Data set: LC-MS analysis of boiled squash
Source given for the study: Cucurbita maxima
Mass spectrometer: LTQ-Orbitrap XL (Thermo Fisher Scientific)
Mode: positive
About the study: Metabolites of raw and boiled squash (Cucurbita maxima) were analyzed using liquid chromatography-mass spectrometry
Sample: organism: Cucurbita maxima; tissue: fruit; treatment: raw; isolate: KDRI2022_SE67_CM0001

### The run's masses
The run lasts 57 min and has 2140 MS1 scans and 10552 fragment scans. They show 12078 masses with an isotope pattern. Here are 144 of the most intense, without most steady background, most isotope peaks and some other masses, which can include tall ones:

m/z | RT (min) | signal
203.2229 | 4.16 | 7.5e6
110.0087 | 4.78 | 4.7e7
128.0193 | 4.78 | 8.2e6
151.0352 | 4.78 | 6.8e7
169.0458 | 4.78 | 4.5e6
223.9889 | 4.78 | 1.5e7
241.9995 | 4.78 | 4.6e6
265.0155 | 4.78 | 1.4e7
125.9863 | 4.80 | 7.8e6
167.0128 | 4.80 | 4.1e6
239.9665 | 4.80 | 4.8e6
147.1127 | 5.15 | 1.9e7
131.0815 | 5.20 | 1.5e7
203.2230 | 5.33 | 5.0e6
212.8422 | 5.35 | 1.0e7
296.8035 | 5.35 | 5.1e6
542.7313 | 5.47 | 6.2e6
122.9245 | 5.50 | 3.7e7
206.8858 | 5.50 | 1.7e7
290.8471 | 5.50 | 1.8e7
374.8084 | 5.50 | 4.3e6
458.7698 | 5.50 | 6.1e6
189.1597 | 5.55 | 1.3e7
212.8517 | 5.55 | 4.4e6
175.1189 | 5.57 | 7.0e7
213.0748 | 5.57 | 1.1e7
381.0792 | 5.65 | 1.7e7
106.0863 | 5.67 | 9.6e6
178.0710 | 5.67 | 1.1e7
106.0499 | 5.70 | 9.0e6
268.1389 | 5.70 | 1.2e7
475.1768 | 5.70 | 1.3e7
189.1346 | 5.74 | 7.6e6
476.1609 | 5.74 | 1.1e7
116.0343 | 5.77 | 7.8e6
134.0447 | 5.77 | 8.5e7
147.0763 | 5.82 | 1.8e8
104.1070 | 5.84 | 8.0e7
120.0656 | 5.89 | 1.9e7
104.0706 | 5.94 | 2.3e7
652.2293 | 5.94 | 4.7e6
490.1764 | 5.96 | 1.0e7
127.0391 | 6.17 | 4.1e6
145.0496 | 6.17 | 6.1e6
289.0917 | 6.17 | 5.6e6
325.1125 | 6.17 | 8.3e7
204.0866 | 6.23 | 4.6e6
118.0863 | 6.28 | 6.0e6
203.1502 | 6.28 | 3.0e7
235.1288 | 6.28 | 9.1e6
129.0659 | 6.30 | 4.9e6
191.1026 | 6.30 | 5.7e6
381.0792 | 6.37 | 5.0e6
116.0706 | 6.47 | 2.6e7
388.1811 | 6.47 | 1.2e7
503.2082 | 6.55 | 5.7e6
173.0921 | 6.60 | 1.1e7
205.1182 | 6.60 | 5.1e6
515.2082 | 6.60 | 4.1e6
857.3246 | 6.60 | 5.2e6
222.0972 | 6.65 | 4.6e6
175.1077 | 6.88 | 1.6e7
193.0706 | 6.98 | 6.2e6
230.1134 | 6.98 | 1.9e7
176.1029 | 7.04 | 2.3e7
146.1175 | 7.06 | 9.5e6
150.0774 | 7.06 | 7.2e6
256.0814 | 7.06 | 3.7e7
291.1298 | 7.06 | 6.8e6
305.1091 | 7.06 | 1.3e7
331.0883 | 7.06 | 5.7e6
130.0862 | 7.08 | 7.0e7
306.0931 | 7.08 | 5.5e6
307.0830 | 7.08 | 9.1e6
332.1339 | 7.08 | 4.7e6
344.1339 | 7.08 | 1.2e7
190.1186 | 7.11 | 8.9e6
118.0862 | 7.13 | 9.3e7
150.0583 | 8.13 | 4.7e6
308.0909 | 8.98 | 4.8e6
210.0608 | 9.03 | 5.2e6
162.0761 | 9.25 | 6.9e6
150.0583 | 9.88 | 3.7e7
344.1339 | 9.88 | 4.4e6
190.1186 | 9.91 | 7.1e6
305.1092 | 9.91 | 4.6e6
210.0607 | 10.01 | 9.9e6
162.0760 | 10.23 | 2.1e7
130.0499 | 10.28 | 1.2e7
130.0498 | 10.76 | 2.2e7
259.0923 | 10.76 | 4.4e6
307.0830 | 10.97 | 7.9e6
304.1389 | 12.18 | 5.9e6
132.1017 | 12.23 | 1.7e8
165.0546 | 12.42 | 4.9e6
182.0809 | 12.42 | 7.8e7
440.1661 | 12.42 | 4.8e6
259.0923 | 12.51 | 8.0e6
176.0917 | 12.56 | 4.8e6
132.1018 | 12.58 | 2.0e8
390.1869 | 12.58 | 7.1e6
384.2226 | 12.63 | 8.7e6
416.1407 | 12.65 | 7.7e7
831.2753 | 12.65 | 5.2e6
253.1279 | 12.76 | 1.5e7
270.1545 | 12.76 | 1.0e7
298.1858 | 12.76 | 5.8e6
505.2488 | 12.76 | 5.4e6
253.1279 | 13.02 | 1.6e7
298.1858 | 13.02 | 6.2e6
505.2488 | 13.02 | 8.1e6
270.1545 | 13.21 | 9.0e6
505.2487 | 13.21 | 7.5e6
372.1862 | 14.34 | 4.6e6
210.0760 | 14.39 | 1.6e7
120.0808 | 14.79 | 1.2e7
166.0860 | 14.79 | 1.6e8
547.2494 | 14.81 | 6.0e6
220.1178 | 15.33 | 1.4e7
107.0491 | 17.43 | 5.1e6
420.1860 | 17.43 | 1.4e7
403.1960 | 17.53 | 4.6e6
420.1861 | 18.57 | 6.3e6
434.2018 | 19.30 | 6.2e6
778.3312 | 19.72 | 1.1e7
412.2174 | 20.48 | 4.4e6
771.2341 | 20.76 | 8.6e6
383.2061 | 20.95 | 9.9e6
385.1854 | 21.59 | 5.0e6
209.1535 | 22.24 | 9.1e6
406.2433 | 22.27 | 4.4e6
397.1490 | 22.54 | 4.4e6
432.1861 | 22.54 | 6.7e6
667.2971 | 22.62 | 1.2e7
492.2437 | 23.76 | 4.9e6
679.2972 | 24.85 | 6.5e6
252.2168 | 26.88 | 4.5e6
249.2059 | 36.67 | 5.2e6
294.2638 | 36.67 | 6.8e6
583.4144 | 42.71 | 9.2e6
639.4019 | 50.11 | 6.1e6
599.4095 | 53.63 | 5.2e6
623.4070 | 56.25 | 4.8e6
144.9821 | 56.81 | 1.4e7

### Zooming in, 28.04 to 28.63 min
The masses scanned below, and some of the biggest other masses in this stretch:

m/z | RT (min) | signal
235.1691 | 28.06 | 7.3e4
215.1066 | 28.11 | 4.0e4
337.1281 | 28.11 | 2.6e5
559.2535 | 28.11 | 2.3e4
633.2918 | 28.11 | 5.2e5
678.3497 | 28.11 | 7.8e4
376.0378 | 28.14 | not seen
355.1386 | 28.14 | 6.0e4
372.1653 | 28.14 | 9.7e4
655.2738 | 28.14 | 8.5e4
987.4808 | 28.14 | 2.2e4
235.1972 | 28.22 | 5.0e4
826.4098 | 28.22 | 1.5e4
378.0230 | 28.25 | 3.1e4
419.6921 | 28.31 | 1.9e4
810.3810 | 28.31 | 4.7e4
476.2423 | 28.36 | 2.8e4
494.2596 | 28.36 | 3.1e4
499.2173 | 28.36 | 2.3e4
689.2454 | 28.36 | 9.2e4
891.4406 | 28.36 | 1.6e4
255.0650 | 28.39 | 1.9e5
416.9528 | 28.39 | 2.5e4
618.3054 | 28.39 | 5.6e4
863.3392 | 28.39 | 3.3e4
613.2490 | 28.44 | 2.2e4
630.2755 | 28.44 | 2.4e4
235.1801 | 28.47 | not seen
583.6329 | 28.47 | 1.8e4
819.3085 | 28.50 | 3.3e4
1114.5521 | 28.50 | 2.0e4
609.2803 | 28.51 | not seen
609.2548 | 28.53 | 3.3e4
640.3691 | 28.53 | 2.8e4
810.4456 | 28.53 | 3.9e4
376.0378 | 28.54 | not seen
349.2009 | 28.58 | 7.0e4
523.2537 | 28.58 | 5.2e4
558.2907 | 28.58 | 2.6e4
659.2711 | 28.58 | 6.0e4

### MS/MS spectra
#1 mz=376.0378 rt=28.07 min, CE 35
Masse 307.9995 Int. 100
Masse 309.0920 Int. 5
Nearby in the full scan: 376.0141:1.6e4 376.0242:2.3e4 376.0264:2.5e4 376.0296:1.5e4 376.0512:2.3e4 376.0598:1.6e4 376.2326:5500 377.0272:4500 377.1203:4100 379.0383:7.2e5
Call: [M+H]+ of C15H16Cl3N3O2; probably Prochloraz, CCCN(CCOc1c(Cl)cc(Cl)cc1Cl)C(=O)n1ccnc1 or a near isomer.
Candidates for C15H16Cl3N3O2 [M+H]+, with the chance of each: Prochloraz, CCCN(CCOc1c(Cl)cc(Cl)cc1Cl)C(=O)n1ccnc1 0.37; not listed 0.63

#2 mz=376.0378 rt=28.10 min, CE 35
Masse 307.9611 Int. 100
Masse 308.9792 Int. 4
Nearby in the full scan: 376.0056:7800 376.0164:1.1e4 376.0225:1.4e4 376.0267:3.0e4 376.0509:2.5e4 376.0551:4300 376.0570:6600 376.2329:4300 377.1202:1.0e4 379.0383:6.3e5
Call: Ion formula probably C15H17Cl3N3O2+. This scan alone may not settle the call. Much of the strong signal is not assigned to this ion.

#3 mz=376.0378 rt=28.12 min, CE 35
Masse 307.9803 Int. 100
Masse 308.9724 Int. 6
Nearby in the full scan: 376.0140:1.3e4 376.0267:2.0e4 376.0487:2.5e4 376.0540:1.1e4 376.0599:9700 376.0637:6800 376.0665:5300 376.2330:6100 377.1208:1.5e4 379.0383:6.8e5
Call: Ion formula probably C15H17Cl3N3O2+. This scan alone may not settle the call.

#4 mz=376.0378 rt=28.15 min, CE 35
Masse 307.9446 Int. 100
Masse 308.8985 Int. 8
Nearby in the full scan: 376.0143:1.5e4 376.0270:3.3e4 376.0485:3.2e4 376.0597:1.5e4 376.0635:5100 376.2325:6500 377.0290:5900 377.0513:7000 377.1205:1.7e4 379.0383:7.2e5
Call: Ion formula probably C15H17Cl3N3O2+. This scan alone may not settle the call. Much of the strong signal is not assigned to this ion.

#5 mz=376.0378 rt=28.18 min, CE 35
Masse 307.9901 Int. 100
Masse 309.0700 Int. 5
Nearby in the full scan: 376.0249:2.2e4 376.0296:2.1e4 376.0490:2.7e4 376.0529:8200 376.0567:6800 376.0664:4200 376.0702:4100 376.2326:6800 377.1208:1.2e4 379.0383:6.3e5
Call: [M+H]+ of C15H16Cl3N3O2; best candidate, uncertain: Prochloraz, CCCN(CCOc1c(Cl)cc(Cl)cc1Cl)C(=O)n1ccnc1. This scan alone may not settle the call.
Candidates for C15H16Cl3N3O2 [M+H]+, with the chance of each: Prochloraz, CCCN(CCOc1c(Cl)cc(Cl)cc1Cl)C(=O)n1ccnc1 0.69; not listed 0.31

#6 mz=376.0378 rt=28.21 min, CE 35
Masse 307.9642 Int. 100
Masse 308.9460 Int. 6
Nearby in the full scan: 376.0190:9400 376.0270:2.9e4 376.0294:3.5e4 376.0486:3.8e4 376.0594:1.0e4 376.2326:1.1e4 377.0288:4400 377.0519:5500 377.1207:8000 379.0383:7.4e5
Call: [M+H]+ of C15H16Cl3N3O2; best candidate, uncertain: Prochloraz, CCCN(CCOc1c(Cl)cc(Cl)cc1Cl)C(=O)n1ccnc1. This scan alone may not settle the call.
Candidates for C15H16Cl3N3O2 [M+H]+, with the chance of each: Prochloraz, CCCN(CCOc1c(Cl)cc(Cl)cc1Cl)C(=O)n1ccnc1 0.69; not listed 0.31

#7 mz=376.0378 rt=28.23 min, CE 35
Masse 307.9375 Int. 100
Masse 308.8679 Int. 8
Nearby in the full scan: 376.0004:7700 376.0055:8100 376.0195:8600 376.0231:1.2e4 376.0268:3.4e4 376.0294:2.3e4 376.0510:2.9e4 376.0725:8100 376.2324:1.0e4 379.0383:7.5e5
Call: Composition C15H17Cl3N3O2+; not identified further. This scan alone may not settle the call. Much of the strong signal is not assigned to this ion.

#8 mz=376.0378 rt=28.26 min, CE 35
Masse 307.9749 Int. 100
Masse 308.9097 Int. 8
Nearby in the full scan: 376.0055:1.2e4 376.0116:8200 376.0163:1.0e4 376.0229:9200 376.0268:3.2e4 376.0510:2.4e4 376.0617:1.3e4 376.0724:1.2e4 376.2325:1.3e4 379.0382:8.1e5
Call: Precursor loses C5H8 to 307.9749. [M+H]+ of C15H16Cl3N3O2; best candidate, uncertain: Prochloraz, CCCN(CCOc1c(Cl)cc(Cl)cc1Cl)C(=O)n1ccnc1. This scan alone may not settle the call.
Candidates for C15H16Cl3N3O2 [M+H]+, with the chance of each: Prochloraz, CCCN(CCOc1c(Cl)cc(Cl)cc1Cl)C(=O)n1ccnc1 0.69; not listed 0.31

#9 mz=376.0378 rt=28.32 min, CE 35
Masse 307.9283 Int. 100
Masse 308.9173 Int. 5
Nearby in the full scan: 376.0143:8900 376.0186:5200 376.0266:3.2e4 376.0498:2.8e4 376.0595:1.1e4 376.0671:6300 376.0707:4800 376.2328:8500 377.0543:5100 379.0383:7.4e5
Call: Ion formula probably C15H17Cl3N3O2+. This scan alone may not settle the call. Much of the strong signal is not assigned to this ion.

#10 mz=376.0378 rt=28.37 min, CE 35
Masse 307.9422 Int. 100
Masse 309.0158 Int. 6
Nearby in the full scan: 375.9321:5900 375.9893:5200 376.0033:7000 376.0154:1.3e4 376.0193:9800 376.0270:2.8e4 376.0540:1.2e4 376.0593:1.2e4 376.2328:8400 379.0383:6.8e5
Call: Composition C15H17Cl3N3O2+; not identified further. This scan alone may not settle the call. Much of the strong signal is not assigned to this ion.

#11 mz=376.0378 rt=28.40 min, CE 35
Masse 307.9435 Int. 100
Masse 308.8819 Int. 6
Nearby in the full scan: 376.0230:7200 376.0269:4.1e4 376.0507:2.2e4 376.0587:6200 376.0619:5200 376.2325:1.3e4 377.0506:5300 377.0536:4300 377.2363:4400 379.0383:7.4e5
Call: Composition C15H17Cl3N3O2+; not identified further. This scan alone may not settle the call. Much of the strong signal is not assigned to this ion.

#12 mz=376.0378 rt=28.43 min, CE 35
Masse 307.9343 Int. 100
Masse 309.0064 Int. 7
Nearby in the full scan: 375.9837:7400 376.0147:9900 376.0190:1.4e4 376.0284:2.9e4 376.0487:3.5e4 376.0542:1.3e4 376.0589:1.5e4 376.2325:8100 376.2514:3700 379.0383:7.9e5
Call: Composition C15H17Cl3N3O2+; not identified further. This scan alone may not settle the call. Much of the strong signal is not assigned to this ion.

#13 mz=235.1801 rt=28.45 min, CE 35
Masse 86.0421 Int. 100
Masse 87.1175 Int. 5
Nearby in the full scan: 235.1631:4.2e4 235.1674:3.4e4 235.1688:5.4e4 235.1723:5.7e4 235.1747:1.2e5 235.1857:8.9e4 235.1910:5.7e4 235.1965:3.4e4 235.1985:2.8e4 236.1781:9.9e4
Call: Ion formula probably C14H23N2O+. Much of the strong signal is not assigned to this ion.

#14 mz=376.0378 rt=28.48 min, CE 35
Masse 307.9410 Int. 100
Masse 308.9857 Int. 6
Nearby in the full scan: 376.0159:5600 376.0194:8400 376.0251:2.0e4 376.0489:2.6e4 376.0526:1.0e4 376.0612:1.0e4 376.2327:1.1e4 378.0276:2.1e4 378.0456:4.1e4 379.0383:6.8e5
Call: Ion formula probably C15H17Cl3N3O2+. This scan alone may not settle the call. Much of the strong signal is not assigned to this ion.

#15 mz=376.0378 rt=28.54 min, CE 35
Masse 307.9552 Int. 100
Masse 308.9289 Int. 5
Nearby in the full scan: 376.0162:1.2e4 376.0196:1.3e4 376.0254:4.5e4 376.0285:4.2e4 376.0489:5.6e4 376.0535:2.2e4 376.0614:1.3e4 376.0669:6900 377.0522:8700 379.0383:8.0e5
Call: Ion formula probably C15H17Cl3N3O2+. This scan alone may not settle the call. Much of the strong signal is not assigned to this ion.

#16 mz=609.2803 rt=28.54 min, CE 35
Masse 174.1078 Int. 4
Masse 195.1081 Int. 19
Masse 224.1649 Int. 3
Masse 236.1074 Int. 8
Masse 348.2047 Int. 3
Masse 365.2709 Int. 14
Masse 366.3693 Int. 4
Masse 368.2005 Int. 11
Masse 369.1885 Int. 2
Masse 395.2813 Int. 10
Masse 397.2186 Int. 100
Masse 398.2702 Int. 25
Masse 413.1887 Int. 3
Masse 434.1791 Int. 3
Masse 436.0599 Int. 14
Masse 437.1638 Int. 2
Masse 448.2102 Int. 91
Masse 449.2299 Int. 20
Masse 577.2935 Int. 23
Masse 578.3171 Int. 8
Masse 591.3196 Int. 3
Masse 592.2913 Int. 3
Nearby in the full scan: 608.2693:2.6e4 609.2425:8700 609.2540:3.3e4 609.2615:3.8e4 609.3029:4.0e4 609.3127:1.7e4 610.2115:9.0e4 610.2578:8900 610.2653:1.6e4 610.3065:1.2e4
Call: Ion formula probably C33H41N2O9+.

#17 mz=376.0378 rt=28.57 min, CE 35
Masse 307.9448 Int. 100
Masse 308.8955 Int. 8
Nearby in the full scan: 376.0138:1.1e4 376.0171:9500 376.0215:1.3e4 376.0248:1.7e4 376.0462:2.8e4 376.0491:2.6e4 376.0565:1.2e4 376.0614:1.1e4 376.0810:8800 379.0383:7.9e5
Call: Ion formula probably C15H17Cl3N3O2+. This scan alone may not settle the call. Much of the strong signal is not assigned to this ion.

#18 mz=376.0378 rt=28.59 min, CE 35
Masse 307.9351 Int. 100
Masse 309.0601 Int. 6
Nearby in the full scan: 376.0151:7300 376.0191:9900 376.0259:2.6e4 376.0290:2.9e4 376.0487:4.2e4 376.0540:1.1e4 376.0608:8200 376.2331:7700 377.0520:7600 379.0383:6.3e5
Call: Ion formula probably C15H17Cl3N3O2+. This scan alone may not settle the call. Much of the strong signal is not assigned to this ion.

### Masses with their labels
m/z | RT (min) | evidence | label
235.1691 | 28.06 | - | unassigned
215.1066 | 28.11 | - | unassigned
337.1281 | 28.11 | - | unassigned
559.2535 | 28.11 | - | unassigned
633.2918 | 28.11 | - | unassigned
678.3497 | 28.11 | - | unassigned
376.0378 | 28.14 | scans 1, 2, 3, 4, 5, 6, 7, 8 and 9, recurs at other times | likely Prochloraz or an isomer, C15H16Cl3N3O2 [M+H]+ (not in the survey scan, so doubtful) (perhaps background, or a peak's tail)
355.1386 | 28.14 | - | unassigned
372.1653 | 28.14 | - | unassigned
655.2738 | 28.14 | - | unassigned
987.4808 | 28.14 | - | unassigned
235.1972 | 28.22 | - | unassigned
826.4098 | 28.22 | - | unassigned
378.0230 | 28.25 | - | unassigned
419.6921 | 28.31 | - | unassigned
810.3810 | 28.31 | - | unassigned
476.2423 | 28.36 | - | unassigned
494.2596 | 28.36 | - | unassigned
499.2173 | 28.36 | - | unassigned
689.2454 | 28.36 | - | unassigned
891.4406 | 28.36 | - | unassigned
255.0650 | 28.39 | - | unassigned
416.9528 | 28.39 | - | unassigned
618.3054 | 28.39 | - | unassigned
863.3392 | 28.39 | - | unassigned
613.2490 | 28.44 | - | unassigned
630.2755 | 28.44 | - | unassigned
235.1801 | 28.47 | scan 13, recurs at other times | tentatively C14H23N2O+ (the spectrum may be mixed) (not in the survey scan, so doubtful) (perhaps background, or a peak's tail)
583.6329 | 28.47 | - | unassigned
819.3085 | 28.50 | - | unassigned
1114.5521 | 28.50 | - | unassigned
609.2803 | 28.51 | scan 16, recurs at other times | tentatively C33H41N2O9+ (not in the survey scan, so doubtful) (perhaps background, or a peak's tail)
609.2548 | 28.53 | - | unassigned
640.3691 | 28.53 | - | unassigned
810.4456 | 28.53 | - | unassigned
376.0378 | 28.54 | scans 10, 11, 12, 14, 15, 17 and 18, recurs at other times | probably C15H17Cl3N3O2+ (the spectrum may be mixed) (not in the survey scan, so doubtful) (perhaps background, or a peak's tail)
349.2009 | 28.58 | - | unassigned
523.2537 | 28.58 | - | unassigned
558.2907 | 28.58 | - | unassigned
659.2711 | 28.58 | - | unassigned